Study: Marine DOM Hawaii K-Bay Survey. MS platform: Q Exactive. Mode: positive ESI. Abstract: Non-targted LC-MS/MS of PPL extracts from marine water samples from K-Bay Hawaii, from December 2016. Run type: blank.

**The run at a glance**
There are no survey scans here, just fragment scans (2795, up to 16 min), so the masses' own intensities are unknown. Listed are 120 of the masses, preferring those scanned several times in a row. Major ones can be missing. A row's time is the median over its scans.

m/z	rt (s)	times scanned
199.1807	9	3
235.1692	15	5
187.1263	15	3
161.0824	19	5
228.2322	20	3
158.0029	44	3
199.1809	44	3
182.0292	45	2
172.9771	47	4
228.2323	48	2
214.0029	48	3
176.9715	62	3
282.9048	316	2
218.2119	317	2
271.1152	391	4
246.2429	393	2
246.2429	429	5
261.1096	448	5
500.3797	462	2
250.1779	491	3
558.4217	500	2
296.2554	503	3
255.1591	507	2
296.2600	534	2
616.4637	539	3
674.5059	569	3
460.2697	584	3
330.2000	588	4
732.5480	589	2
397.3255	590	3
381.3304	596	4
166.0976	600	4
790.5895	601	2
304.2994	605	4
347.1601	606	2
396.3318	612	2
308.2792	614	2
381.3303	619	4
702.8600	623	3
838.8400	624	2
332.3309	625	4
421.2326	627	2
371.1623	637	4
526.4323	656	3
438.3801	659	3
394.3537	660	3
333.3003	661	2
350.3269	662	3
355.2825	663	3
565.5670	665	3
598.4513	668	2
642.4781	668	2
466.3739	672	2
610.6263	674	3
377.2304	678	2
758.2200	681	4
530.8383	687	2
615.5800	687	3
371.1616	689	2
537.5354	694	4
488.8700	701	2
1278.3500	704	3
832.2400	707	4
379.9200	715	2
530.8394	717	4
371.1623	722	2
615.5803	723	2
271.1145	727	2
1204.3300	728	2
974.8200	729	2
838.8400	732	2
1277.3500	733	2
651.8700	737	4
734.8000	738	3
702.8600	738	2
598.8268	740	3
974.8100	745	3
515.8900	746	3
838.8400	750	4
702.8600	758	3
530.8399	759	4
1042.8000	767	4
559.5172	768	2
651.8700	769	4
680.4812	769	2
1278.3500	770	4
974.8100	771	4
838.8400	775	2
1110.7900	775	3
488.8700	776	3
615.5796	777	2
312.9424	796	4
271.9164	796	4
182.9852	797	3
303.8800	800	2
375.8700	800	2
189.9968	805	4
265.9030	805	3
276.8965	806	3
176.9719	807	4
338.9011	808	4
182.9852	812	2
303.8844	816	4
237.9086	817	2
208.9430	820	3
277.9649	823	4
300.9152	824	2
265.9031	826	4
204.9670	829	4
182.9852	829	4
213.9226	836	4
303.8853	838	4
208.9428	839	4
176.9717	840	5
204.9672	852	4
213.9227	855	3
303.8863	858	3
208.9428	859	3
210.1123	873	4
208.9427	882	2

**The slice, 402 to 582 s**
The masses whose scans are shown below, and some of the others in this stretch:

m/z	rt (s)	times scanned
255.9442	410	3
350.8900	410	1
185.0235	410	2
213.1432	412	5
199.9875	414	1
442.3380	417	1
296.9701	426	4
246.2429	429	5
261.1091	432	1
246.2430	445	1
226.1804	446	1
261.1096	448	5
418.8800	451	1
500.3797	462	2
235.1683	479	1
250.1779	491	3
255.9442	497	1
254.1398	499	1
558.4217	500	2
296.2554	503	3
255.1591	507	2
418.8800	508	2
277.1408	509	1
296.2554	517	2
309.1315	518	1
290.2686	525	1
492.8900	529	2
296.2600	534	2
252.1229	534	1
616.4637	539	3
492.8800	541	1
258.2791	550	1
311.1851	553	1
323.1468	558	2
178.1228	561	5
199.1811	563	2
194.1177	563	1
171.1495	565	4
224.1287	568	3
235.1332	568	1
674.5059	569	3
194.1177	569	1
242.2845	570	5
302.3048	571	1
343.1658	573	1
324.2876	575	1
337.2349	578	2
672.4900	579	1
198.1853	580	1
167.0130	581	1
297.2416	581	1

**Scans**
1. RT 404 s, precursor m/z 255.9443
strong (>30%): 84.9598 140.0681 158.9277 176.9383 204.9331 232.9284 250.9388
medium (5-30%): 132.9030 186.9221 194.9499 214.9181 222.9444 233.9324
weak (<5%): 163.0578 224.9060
Likely inorganic or metal-containing ion. (p = 0.80)

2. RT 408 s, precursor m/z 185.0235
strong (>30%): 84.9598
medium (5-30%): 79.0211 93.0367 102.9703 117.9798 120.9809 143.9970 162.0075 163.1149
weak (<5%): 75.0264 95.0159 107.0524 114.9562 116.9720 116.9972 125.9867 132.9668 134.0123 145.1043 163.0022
Likely calcium adduct ion: CaC5H9N2O3+. This scan alone may not settle the call. (p = 0.91)

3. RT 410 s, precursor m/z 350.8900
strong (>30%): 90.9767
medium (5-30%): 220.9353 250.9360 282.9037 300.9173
Likely inorganic or metal-containing ion. (p = 0.80)

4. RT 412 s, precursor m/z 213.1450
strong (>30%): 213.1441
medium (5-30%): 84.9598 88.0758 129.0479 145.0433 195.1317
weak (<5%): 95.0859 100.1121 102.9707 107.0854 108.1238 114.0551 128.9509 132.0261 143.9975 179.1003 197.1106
No confident match or formula.

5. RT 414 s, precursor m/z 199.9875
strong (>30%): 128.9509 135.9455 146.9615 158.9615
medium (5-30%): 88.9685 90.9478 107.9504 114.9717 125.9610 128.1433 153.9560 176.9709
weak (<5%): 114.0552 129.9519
Likely inorganic or metal-containing ion. (p = 0.80)

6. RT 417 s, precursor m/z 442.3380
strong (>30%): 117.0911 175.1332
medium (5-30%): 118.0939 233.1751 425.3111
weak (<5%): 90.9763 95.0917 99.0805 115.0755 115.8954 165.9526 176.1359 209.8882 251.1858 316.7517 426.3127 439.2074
Likely PPG (7), CC(O)COC(C)COC(C)COC(C)COC(C)COC(C)COC(C)CO (C21H44O8, [M+NH4]+). (p = 0.75). Class: Organooxygen compounds.
Annotated peaks:
- 117.0911 = C6H13O2+
- 175.1332 = C9H19O3+
- 233.1751 = C12H25O4+
- 425.3111 = C21H45O8+
Candidates for C21H44O8 [M+NH4]+, with the chance of each:
- PPG (7), CC(O)COC(C)COC(C)COC(C)COC(C)COC(C)COC(C)CO 75%
- CC(O)COCC(C)OCC(C)OCC(C)OCC(C)OCC(C)OCC(C)O 4%
- not listed 21%

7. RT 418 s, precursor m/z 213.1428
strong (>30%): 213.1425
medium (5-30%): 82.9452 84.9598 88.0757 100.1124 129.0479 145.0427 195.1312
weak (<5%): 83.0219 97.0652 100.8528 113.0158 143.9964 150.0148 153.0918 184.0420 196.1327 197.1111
Unassigned.

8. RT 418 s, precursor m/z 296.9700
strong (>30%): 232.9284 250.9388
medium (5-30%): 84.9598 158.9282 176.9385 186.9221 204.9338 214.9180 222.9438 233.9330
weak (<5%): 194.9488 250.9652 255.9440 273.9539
Likely inorganic or metal-containing ion. (p = 0.80)

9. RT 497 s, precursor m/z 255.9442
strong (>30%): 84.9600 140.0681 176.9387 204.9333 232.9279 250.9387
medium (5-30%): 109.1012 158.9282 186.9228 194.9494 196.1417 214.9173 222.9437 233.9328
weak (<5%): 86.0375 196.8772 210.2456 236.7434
Likely inorganic or metal-containing ion. (p = 0.80)

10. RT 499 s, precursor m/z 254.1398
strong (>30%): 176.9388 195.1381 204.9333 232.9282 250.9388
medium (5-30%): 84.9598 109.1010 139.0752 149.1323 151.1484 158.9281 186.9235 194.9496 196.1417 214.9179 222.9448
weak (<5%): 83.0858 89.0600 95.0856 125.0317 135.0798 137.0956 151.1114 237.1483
Unknown.

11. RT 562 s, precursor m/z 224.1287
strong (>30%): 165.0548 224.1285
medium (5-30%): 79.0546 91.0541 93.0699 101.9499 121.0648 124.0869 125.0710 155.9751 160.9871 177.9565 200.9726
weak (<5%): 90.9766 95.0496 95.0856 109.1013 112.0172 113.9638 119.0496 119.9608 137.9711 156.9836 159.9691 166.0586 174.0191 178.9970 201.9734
The ion is C12H18NO3+. (p = 0.99).
Annotated peaks:
- 79.0546 = C6H7+
- 91.0541 = C7H7+
- 93.0699 = C7H9+
- 95.0496 = C6H7O+
- 95.0856 = C7H11+
- 109.1013 = C8H13+
- 119.0496 = C8H7O+
- 121.0648 = C8H9O+
- 165.0548 = C9H9O3+
- 224.1285 = precursor

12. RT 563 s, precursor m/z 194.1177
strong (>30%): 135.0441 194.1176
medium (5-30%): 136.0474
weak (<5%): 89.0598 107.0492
The ion is C11H16NO2+. (p = 0.99).
Annotated peaks:
- 107.0492 = C7H7O+
- 135.0441 = C8H7O2+
- 194.1176 = precursor

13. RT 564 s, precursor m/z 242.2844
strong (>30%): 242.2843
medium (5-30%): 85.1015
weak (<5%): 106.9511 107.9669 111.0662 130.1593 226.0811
The ion is C16H36N+. (p = 1.00). Class: Organonitrogen compounds.
Annotated peaks:
- 85.1015 = C6H13+
- 130.1593 = C8H20N+
- 242.2843 = precursor

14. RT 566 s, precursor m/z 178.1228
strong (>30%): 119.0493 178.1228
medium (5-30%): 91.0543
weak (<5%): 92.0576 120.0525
The ion is C11H16NO+. (p = 1.00).
Annotated peaks:
- 91.0543 = C7H7+
- 119.0493 = C8H7O+
- 178.1228 = precursor
Candidates for C11H16NO [M]+, with the chance of each:
- trimethyl(phenacyl)azanium, C[N+](C)(C)CC(=O)c1ccccc1 15%
- (2-formylphenyl)methyl-trimethylazanium, C[N+](C)(C)Cc1ccccc1C=O 5%
- not listed 80%

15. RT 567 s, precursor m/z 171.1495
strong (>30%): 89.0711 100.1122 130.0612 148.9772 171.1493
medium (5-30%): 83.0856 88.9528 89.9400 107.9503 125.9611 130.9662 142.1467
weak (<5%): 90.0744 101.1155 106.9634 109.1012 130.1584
C9H19N2O+; most likely C9H18N2O as [M+H]+. No structure assigned. (p = 0.92).
Annotated peaks:
- 83.0856 = C6H11+
- 89.0711 = C3H9N2O+
- 100.1122 = C6H14N+
- 171.1493 = precursor
Candidates for C9H18N2O [M+H]+, with the chance of each:
- 2-amino-N-cyclohexylpropanamide, CC(N)C(=O)NC1CCCCC1 20%
- 1-Cyclohexyl-3-ethylurea, CCNC(=O)NC1CCCCC1 8%
- not listed 72%

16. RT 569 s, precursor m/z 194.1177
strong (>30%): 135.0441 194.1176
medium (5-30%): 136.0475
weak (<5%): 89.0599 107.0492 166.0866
The ion is C11H16NO2+. (p = 0.99).
Annotated peaks:
- 107.0492 = C7H7O+
- 135.0441 = C8H7O2+
- 194.1176 = precursor

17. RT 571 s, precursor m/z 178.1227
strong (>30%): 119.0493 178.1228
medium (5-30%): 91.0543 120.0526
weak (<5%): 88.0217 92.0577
The ion is C11H16NO+. (p = 1.00).
Annotated peaks:
- 91.0543 = C7H7+
- 119.0493 = C8H7O+
- 178.1228 = precursor
Candidates for C11H16NO [M]+, with the chance of each:
- trimethyl(phenacyl)azanium, C[N+](C)(C)CC(=O)c1ccccc1 15%
- (2-formylphenyl)methyl-trimethylazanium, C[N+](C)(C)Cc1ccccc1C=O 5%
- not listed 80%

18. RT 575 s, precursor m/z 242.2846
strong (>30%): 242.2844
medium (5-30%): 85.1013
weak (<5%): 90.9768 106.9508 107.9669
The ion is C16H36N+. (p = 1.00). Class: Organonitrogen compounds.
Annotated peaks:
- 85.1013 = C6H13+
- 242.2844 = precursor

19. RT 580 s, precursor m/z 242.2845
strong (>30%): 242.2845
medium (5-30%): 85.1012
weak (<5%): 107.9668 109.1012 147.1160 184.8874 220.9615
The ion is C16H36N+. (p = 0.99). Class: Organonitrogen compounds.
Annotated peaks:
- 85.1012 = C6H13+
- 242.2845 = precursor

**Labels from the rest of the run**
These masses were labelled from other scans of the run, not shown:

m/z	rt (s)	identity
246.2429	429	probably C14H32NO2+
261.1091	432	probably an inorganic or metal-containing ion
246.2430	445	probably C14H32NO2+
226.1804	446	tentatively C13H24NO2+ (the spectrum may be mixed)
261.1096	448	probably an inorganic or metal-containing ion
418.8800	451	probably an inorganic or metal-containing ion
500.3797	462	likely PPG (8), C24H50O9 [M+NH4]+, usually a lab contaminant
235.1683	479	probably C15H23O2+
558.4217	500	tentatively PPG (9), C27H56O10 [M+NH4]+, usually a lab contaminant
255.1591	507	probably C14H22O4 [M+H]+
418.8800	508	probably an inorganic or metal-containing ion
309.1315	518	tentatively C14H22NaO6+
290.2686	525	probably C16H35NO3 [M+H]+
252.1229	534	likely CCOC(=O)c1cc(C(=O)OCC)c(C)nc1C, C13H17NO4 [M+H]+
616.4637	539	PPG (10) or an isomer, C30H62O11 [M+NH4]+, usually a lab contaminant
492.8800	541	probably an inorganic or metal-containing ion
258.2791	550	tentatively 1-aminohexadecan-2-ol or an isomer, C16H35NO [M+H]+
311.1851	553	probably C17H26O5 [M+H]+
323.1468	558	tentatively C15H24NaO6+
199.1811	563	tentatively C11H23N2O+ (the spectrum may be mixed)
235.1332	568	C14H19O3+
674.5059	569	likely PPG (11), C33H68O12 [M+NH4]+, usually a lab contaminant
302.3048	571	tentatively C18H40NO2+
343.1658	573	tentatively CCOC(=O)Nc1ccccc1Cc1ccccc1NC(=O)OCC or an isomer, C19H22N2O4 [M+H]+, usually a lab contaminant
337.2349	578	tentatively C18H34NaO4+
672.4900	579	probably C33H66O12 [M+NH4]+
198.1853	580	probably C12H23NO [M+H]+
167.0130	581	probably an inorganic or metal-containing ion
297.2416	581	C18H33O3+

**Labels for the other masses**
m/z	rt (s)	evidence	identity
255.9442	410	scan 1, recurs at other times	probably an inorganic or metal-containing ion (perhaps background, or a peak's tail)
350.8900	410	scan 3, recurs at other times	probably an inorganic or metal-containing ion (perhaps background, or a peak's tail)
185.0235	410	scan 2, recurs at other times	probably a calcium adduct ion (perhaps background, or a peak's tail)
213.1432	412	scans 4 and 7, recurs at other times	unknown (perhaps background, or a peak's tail)
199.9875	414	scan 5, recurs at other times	probably an inorganic or metal-containing ion (perhaps background, or a peak's tail)
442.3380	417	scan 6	likely PPG (7), C21H44O8 [M+NH4]+, usually a lab contaminant
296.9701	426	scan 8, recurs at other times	probably an inorganic or metal-containing ion (perhaps background, or a peak's tail)
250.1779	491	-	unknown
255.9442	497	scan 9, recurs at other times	probably an inorganic or metal-containing ion (perhaps background, or a peak's tail)
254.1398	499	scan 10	unknown
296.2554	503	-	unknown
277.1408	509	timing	probably [M+Na]+ of the molecule that gives 255.1591 (C14H22O4)
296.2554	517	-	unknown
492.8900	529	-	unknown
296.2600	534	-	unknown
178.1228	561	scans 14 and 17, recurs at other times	C11H16NO+ (perhaps background, or a peak's tail)
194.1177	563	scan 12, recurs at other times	C11H16NO2+ (perhaps background, or a peak's tail)
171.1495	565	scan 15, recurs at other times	probably C9H18N2O [M+H]+ (perhaps background, or a peak's tail)
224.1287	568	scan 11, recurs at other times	C12H18NO3+ (perhaps background, or a peak's tail)
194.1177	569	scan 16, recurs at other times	C11H16NO2+ (perhaps background, or a peak's tail)
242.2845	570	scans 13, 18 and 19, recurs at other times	C16H36N+ (perhaps background, or a peak's tail)
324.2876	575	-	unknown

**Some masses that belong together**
- At 507 s, 2 masses probably come from one molecule, C14H22O4: 255.1591 [M+H]+ and 277.1408 [M+Na]+.